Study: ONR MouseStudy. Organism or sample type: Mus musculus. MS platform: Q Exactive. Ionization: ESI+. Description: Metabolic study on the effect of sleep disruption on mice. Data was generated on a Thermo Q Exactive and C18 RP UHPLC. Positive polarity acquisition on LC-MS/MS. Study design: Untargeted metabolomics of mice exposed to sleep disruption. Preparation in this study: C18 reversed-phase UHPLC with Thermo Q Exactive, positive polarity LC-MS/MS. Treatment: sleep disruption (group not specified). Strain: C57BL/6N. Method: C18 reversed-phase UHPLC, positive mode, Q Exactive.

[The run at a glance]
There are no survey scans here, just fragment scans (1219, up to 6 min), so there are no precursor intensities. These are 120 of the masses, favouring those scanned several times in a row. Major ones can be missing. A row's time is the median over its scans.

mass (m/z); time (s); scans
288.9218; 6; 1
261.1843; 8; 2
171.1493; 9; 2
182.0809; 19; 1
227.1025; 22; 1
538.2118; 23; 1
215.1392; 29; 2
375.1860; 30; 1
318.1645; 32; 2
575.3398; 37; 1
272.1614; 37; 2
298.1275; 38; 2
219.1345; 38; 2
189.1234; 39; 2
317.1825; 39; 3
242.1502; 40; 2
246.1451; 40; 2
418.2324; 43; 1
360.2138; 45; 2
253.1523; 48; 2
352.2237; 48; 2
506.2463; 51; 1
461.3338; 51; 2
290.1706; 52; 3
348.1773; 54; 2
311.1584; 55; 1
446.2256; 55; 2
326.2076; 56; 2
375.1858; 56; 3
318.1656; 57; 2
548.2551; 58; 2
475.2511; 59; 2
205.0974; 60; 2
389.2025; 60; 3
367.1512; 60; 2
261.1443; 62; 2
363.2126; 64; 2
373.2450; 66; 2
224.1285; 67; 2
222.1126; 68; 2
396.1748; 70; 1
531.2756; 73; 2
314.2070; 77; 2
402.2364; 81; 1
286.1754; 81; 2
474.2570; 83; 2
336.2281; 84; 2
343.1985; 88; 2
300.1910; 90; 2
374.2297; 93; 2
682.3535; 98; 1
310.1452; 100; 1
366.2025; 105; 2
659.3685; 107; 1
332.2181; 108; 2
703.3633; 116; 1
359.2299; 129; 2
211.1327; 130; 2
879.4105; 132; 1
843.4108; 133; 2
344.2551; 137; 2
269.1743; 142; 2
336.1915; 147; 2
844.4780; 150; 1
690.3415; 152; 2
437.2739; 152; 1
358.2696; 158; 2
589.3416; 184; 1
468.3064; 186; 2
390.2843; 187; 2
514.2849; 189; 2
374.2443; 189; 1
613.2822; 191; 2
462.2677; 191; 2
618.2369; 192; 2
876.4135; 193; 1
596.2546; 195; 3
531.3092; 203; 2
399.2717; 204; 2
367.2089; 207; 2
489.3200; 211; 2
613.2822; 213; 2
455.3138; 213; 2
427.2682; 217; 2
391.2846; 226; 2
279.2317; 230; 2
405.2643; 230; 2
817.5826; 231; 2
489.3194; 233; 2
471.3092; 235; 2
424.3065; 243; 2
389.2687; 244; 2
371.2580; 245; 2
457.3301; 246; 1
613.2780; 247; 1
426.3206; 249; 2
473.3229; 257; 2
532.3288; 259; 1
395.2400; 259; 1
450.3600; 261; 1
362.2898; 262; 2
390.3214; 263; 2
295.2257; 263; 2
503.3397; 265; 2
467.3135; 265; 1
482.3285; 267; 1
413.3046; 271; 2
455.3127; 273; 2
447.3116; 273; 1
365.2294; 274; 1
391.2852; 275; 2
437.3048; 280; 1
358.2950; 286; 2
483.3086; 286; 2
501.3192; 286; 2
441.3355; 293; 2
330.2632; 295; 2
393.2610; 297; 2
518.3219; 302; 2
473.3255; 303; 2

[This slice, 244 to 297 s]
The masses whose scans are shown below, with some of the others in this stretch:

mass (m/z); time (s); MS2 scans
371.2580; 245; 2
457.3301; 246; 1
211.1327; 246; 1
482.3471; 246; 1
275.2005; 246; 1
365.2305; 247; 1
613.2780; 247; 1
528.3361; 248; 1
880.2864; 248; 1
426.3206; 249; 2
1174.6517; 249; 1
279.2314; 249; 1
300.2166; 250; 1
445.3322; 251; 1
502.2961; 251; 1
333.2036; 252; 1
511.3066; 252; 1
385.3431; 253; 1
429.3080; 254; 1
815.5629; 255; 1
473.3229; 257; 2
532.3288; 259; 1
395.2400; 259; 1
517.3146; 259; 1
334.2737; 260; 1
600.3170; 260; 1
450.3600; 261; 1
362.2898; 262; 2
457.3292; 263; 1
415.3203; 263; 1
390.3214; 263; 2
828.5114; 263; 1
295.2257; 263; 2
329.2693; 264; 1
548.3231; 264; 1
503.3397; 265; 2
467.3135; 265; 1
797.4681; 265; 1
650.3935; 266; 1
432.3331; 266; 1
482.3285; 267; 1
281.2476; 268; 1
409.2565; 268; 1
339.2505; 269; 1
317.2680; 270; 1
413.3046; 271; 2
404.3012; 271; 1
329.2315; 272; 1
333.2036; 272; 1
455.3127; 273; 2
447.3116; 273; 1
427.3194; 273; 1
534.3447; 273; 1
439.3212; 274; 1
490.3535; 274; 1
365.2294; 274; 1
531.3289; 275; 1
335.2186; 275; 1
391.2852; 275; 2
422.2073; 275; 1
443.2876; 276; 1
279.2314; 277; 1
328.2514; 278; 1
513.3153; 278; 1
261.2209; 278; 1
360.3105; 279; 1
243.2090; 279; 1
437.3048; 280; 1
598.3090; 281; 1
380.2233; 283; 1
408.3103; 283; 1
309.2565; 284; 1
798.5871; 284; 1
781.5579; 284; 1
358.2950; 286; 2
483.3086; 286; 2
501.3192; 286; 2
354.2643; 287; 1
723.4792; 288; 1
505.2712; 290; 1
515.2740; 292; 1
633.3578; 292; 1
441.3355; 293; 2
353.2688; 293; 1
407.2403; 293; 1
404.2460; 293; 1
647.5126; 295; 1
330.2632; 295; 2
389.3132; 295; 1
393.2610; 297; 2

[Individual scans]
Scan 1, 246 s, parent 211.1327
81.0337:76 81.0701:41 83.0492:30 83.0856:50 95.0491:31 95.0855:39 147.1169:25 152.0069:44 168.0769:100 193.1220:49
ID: C12H19O3+; most likely C12H18O3 as [M+H]+. No structure assigned.
Annotated peaks:
  193.1220: C12H17O2+
  147.1169: C11H15+
  95.0855: C7H11+
  95.0491: C6H7O+
  83.0856: C6H11+
  83.0492: C5H7O+
  81.0701: C6H9+
  81.0337: C5H5O+
Candidates for C12H18O3 [M+H]+, with the chance of each:
  2-furan-octanoic acid, O=C(O)CCCCCCCc1ccco1 (41%)
  7-(2-oxocyclopent-3-en-1-yl)heptanoic acid, O=C(O)CCCCCCC1CC=CC1=O (4%)
  something else (55%)

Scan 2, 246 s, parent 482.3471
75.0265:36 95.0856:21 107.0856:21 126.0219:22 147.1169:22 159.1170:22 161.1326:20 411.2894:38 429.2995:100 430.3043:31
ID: C27H48NO6+; most likely C27H44O6 as [M+NH4]+. No structure assigned. Class: Steroids and steroid derivatives.
Annotated peaks:
  429.2995: C27H41O4+
  411.2894: C27H39O3+
  161.1326: C12H17+
  159.1170: C12H15+
  147.1169: C11H15+
  107.0856: C8H11+
  95.0856: C7H11+

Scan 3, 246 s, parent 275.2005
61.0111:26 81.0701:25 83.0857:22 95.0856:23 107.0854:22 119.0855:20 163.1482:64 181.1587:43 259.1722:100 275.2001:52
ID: The ion is C18H27O2+.
Annotated peaks:
  275.2001: C18H27O2+ precursor
  181.1587: C12H21O+
  163.1482: C12H19+
  119.0855: C9H11+
  107.0854: C8H11+
  95.0856: C7H11+
  83.0857: C6H11+
  81.0701: C6H9+

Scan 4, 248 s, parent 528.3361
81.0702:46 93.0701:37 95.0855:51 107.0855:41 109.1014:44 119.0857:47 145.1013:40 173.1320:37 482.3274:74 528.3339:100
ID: Ion formula probably C28H50NO6S+. This scan alone may not settle the call.
Annotated peaks:
  528.3339: C28H50NO6S+ precursor
  482.3274: C27H48NO4S+
  173.1320: C13H17+
  145.1013: C11H13+
  119.0857: C9H11+
  109.1014: C8H13+
  107.0855: C8H11+
  95.0855: C7H11+
  93.0701: C7H9+
  81.0702: C6H9+

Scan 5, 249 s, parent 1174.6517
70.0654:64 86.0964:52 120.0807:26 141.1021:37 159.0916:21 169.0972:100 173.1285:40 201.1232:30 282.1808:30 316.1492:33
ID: Small ions: 159.0916 C10H11N2+, 120.0807 C8H10N+, 86.0964 C5H12N+, 70.0654 C4H8N+. Often a marker: 159.0916 (tryptophan immonium), 120.0807 (phenylalanine immonium), 86.0964 (leucine or isoleucine immonium); isomers are possible. No confident formula. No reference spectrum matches.

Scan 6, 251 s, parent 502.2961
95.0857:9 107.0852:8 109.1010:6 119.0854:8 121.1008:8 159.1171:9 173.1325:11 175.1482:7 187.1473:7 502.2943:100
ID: C27H45NNaO4S+; most likely C27H45NO4S as [M+Na]+. No structure assigned. Class: Steroids and steroid derivatives. Another ion of the same compound would help confirm this.
Annotated peaks:
  502.2943: C27H45NNaO4S+ precursor
  187.1473: C14H19+
  175.1482: C13H19+
  173.1325: C13H17+
  159.1171: C12H15+
  121.1008: C9H13+
  119.0854: C9H11+
  109.1010: C8H13+
  107.0852: C8H11+
  95.0857: C7H11+

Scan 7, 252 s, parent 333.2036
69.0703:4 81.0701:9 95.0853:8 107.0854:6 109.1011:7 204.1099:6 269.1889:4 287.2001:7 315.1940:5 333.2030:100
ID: Neutral losses: H2O to 315.1940, CH2O2 + H2O to 269.1889. Small ions: 109.1011 C8H13+, 107.0854 C8H11+, 95.0853 C7H11+, 81.0701 C6H9+, 69.0703 C5H9+. No confident formula. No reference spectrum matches.

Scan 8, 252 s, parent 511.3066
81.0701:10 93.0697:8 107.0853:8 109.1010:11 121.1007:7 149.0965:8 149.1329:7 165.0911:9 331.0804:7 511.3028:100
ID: Small ions: 149.1329 C11H17+, 149.0965 C10H13O+, 121.1007 C9H13+, 109.1010 C8H13+, 107.0853 C8H11+, 93.0697 C7H9+, 81.0701 C6H9+. No confident formula. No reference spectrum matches.

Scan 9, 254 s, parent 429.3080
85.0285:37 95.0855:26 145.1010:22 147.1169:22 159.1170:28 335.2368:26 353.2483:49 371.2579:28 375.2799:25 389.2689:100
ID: Small ions: 159.1170 C12H15+, 147.1169 C11H15+, 145.1010 C11H13+, 95.0855 C7H11+, 85.0285 C4H5O2+. No confident formula. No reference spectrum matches.

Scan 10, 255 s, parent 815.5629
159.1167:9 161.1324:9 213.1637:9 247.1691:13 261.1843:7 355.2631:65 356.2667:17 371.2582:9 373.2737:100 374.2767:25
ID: Small ions: 161.1324 C12H17+, 159.1167 C12H15+. No confident formula. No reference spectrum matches.

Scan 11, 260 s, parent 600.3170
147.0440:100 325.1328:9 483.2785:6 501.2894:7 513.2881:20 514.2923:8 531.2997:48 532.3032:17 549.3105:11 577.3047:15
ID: Formula candidates: C33H46NO9+, score 0.45; C28H51NNaO9S+, score 0.13. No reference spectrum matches.

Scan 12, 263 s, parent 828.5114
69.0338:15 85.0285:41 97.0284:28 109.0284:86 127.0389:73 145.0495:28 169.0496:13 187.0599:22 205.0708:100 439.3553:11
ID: C43H74NO14+; most likely C43H70O14 as [M+NH4]+. No structure assigned.
Annotated peaks:
  439.3553: C30H47O2+
  205.0708: C8H13O6+
  187.0599: C8H11O5+
  169.0496: C8H9O4+
  145.0495: C6H9O4+
  127.0389: C6H7O3+
  109.0284: C6H5O2+
  97.0284: C5H5O2+
  85.0285: C4H5O2+
  69.0338: C4H5O+

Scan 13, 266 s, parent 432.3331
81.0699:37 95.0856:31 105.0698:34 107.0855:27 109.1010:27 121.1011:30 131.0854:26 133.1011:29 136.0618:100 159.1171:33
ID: Small ions: 159.1171 C12H15+, 133.1011 C10H13+, 131.0854 C10H11+, 121.1011 C9H13+, 109.1010 C8H13+, 107.0855 C8H11+, 105.0698 C8H9+, 95.0856 C7H11+, 81.0699 C6H9+. No confident formula. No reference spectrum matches.

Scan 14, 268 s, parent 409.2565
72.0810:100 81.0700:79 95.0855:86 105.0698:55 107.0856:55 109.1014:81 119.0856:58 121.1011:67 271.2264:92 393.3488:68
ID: Small ions: 121.1011 C9H13+, 119.0856 C9H11+, 109.1014 C8H13+, 107.0856 C8H11+, 105.0698 C8H9+, 95.0855 C7H11+, 81.0700 C6H9+, 72.0810 C4H10N+. No confident formula. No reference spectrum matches.

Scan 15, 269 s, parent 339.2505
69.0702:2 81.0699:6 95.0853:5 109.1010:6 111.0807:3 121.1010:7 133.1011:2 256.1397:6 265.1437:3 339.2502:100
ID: Tentatively 9,10-Dihydroxystearic acid, CCCCCCCCC(O)C(O)CCCCCCCC(=O)O or a related isomer (C18H36O4, [M+Na]+). Class: Fatty Acyls.
Annotated peaks:
  339.2502: C18H36NaO4+ precursor
  133.1011: C10H13+
  121.1010: C9H13+
  111.0807: C7H11O+
  109.1010: C8H13+
  95.0853: C7H11+
  81.0699: C6H9+
  69.0702: C5H9+
Candidates for C18H36O4 [M+Na]+, with the chance of each:
  9,10-Dihydroxystearic acid, CCCCCCCCC(O)C(O)CCCCCCCC(=O)O (26%)
  something else (74%)

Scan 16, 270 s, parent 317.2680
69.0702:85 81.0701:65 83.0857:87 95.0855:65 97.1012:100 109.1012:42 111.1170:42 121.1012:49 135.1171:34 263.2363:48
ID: Comes out with scan 15, and together they fit one molecule, C18H36O4, as [M+Na]+ there and [M+H]+ here. [M+H]+ of C18H36O4; probably 9,10-Dihydroxystearic acid, CCCCCCCCC(O)C(O)CCCCCCCC(=O)O or a near isomer. Class: Fatty Acyls.
Annotated peaks:
  263.2363: C18H31O+
  135.1171: C10H15+
  121.1012: C9H13+
  111.1170: C8H15+
  109.1012: C8H13+
  97.1012: C7H13+
  95.0855: C7H11+
  83.0857: C6H11+
  81.0701: C6H9+
  69.0702: C5H9+

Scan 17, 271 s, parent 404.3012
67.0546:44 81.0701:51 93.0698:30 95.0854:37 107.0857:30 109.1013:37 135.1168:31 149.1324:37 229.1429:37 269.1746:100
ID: C21H42NO6+; most likely C21H38O6 as [M+NH4]+. No structure assigned.
Annotated peaks:
  229.1429: C12H21O4+
  149.1324: C11H17+
  135.1168: C10H15+
  109.1013: C8H13+
  107.0857: C8H11+
  95.0854: C7H11+
  93.0698: C7H9+
  81.0701: C6H9+
  67.0546: C5H7+

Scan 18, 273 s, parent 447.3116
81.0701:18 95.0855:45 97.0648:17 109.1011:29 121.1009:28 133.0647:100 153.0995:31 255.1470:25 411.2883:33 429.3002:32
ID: Neutral losses: H2O to 429.3002. Small ions: 121.1009 C9H13+, 109.1011 C8H13+, 95.0855 C7H11+, 81.0701 C6H9+. No confident formula. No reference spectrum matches.

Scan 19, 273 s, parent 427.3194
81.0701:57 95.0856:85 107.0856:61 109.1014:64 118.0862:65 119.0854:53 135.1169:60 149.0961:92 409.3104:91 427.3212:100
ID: Neutral losses: H2O to 409.3104. Small ions: 135.1169 C10H15+, 119.0854 C9H11+, 118.0862 C5H12NO2+, 109.1014 C8H13+, 107.0856 C8H11+, 95.0856 C7H11+, 81.0701 C6H9+. No confident formula. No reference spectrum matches.

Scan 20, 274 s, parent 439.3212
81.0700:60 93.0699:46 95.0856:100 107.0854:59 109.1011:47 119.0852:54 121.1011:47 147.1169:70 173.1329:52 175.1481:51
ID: Ion formula probably C29H43O3+.
Annotated peaks:
  175.1481: C13H19+
  173.1329: C13H17+
  147.1169: C11H15+
  121.1011: C9H13+
  119.0852: C9H11+
  109.1011: C8H13+
  107.0854: C8H11+
  95.0856: C7H11+
  93.0699: C7H9+
  81.0700: C6H9+

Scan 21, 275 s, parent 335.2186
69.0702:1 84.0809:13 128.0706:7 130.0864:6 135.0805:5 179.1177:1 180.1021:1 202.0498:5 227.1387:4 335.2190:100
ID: Small ions: 130.0864 C6H12NO2+, 84.0809 C5H10N+, 69.0702 C5H9+. Often a marker: 84.0809 (lysine or pipecolate immonium); isomers are possible. No confident formula. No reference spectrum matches.

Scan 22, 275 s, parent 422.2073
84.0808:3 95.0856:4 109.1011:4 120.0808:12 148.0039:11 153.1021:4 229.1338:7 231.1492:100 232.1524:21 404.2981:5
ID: Ion formula probably C24H28N3O4+.
Annotated peaks:
  231.1492: C14H19N2O+
  229.1338: C14H17N2O+
  120.0808: C8H10N+

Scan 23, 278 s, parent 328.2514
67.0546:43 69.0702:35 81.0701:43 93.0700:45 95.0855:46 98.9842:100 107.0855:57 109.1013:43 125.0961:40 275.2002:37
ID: Small ions: 109.1013 C8H13+, 107.0855 C8H11+, 95.0855 C7H11+, 93.0700 C7H9+, 81.0701 C6H9+, 69.0702 C5H9+, 67.0546 C5H7+. No confident formula. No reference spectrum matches.

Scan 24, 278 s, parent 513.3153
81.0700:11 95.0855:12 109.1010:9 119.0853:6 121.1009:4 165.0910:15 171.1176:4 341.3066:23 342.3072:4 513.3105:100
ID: Small ions: 171.1176 C13H15+, 121.1009 C9H13+, 119.0853 C9H11+, 109.1010 C8H13+, 95.0855 C7H11+, 81.0700 C6H9+. Formula candidates: C30H45N2O3S+, score 0.09. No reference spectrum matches.

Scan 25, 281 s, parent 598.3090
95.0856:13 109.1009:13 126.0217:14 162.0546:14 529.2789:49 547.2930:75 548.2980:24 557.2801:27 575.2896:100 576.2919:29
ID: Small ions: 109.1009 C8H13+, 95.0856 C7H11+. No confident formula. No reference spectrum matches.

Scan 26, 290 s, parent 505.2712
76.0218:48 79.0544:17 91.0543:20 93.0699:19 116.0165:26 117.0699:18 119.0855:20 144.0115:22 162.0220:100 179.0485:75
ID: Ion formula probably C27H41N2O5S+.
Annotated peaks:
  162.0220: C5H8NO3S+
  144.0115: C5H6NO2S+
  119.0855: C9H11+
  117.0699: C9H9+
  116.0165: C4H6NOS+
  93.0699: C7H9+
  91.0543: C7H7+
  79.0544: C6H7+
  76.0218: C2H6NS+

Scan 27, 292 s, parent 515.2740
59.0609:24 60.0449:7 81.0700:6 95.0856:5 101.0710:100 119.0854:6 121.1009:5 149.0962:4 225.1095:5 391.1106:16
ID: Small ions: 121.1009 C9H13+, 119.0854 C9H11+, 101.0710 C4H9N2O+, 95.0856 C7H11+, 81.0700 C6H9+, 60.0449 C2H6NO+, 59.0609 C2H7N2+. Formula candidates: C28H39N2O7+, score 0.20. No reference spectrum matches.

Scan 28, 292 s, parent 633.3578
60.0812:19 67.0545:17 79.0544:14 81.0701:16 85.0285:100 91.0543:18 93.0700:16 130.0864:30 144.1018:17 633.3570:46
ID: Small ions: 130.0864 C6H12NO2+, 93.0700 C7H9+, 91.0543 C7H7+, 85.0285 C4H5O2+, 81.0701 C6H9+, 79.0544 C6H7+, 67.0545 C5H7+, 60.0812 C3H10N+. Often a marker: 91.0543 (benzyl or tropylium), 85.0285 (the acylcarnitine marker); isomers are possible. No confident formula. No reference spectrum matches.

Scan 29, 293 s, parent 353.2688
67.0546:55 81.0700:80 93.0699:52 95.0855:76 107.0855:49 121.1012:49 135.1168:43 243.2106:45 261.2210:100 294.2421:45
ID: Tentatively the lipid MG 18:3 (C21H36O4, [M+H]+).
Annotated peaks:
  261.2210: C18H29O+
  243.2106: C18H27+
  135.1168: C10H15+
  121.1012: C9H13+
  107.0855: C8H11+
  95.0855: C7H11+
  93.0699: C7H9+
  81.0700: C6H9+
  67.0546: C5H7+

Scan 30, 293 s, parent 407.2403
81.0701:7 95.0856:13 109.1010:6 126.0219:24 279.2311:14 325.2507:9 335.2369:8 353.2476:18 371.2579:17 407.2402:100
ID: Small ions: 109.1010 C8H13+, 95.0856 C7H11+, 81.0701 C6H9+. No confident formula. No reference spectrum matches.

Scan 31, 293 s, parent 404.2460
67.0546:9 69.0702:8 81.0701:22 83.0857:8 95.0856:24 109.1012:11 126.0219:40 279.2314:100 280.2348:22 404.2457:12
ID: Tentatively the lipid FA 18:2;O amide of taurine (C20H37NO5S, [M+H]+).
Annotated peaks:
  404.2457: C20H38NO5S+ precursor
  279.2314: C18H31O2+
  126.0219: C2H8NO3S+
  109.1012: C8H13+
  95.0856: C7H11+
  83.0857: C6H11+
  81.0701: C6H9+
  69.0702: C5H9+
  67.0546: C5H7+

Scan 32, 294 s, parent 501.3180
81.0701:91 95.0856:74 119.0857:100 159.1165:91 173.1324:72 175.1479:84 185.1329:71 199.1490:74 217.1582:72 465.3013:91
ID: Small ions: 173.1324 C13H17+, 159.1165 C12H15+, 119.0857 C9H11+, 95.0856 C7H11+, 81.0701 C6H9+. No confident formula. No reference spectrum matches.

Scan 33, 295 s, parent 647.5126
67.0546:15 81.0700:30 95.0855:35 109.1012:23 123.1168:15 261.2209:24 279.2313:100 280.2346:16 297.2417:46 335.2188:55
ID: Small ions: 123.1168 C9H15+, 109.1012 C8H13+, 95.0855 C7H11+, 81.0700 C6H9+, 67.0546 C5H7+. Formula candidates: C35H72N2O6P+, score 0.36. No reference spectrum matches.

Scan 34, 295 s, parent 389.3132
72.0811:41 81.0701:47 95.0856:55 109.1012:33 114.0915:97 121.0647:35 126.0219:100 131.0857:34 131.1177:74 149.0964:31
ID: Ion formula probably C24H41N2O2+.
Annotated peaks:
  149.0964: C10H13O+
  131.1177: C6H15N2O+
  131.0857: C10H11+
  121.0647: C8H9O+
  114.0915: C6H12NO+
  109.1012: C8H13+
  95.0856: C7H11+
  81.0701: C6H9+
  72.0811: C4H10N+

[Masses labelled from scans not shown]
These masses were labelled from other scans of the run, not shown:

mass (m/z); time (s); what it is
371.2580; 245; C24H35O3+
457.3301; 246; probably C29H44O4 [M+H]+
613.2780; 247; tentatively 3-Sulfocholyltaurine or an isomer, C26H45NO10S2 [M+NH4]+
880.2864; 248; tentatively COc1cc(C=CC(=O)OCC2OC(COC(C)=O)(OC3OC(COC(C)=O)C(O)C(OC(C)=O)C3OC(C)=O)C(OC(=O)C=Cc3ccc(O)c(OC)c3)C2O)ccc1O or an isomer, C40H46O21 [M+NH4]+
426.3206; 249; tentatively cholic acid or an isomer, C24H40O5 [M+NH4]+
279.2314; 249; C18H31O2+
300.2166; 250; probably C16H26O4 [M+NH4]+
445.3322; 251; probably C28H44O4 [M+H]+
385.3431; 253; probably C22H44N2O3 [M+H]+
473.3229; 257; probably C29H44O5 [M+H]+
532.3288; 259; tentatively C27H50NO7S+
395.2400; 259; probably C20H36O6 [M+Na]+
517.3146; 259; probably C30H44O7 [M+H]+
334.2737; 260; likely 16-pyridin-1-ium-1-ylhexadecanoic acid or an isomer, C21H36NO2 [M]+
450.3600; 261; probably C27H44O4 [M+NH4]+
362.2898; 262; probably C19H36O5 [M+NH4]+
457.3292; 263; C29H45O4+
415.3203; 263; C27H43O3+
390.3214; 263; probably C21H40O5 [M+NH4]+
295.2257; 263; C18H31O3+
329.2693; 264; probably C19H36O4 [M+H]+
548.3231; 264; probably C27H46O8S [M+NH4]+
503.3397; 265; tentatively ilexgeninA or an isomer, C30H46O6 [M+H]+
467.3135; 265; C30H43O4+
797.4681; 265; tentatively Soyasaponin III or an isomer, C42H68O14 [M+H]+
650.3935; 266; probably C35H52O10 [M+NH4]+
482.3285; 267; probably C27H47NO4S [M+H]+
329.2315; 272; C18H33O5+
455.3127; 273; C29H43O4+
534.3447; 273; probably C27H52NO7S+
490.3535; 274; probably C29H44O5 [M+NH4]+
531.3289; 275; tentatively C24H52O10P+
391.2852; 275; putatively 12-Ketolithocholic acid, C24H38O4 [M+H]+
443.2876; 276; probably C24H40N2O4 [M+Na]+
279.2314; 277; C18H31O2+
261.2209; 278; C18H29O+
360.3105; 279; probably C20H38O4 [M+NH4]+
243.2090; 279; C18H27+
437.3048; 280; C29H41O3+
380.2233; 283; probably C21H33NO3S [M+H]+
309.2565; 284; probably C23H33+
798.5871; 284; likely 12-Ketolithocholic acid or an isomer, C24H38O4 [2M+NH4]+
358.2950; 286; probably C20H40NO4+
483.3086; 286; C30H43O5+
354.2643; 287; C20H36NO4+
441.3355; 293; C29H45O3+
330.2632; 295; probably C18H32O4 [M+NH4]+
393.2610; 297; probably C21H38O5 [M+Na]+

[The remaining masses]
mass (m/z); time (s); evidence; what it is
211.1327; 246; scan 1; probably C12H18O3 [M+H]+
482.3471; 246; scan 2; probably C27H44O6 [M+NH4]+
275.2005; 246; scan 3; C18H27O2+
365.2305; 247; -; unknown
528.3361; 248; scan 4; tentatively C28H50NO6S+
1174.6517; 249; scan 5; unknown
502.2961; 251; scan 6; probably C27H45NO4S [M+Na]+
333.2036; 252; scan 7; unknown
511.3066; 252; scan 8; unknown
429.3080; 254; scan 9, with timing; probably [M+2Na-H]+ of the molecule that gives 385.3431 (C22H44N2O3)
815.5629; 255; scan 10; unknown
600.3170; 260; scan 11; unknown
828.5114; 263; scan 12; probably C43H70O14 [M+NH4]+
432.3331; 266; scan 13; unknown
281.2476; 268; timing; probably [M+H-2H2O]+ of the molecule that gives 317.2680 (likely 9,10-Dihydroxystearic acid or an isomer)
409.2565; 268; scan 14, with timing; probably [M+Na]+ of the molecule that gives 404.3012 (C21H38O6)
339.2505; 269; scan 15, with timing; probably [M+Na]+ of the molecule that gives 317.2680 (likely 9,10-Dihydroxystearic acid or an isomer)
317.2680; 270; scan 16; likely 9,10-Dihydroxystearic acid or an isomer, C18H36O4 [M+H]+
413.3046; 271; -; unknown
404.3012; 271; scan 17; probably C21H38O6 [M+NH4]+
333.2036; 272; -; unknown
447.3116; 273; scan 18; unknown
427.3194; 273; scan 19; unknown
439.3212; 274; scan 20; tentatively C29H43O3+
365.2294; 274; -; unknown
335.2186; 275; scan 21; unknown
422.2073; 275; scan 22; tentatively C24H28N3O4+
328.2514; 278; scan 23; unknown
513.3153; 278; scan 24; unknown
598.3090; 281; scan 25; unknown
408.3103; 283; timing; probably [M+NH4]+ of the molecule that gives 798.5871 (likely 12-Ketolithocholic acid or an isomer)
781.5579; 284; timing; probably [2M+H]+ of the molecule that gives 798.5871 (likely 12-Ketolithocholic acid or an isomer)
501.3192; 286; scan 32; unknown
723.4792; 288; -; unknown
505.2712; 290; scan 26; tentatively C27H41N2O5S+
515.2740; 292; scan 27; unknown
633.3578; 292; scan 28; unknown
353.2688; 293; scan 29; tentatively MG 18:3, C21H36O4 [M+H]+
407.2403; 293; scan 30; unknown
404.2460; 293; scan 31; tentatively FA 18:2;O amide of taurine, C20H37NO5S [M+H]+
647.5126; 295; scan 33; unknown
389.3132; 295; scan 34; tentatively C24H41N2O2+

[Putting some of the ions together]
- At 253 s, 2 masses probably come from one molecule, C22H44N2O3: 385.3431 [M+H]+ and 429.3080 [M+2Na-H]+.
- At 270 s, 3 masses probably come from one molecule, likely 9,10-Dihydroxystearic acid or an isomer (C18H36O4): 317.2680 [M+H]+, 339.2505 [M+Na]+ and 281.2476 [M+H-2H2O]+.
- At 271 s, 2 masses probably come from one molecule, C21H38O6: 404.3012 [M+NH4]+ and 409.2565 [M+Na]+.
- At 284 s, 3 masses probably come from one molecule, likely 12-Ketolithocholic acid or an isomer (C24H38O4): 798.5871 [2M+NH4]+, 408.3103 [M+NH4]+ and 781.5579 [2M+H]+.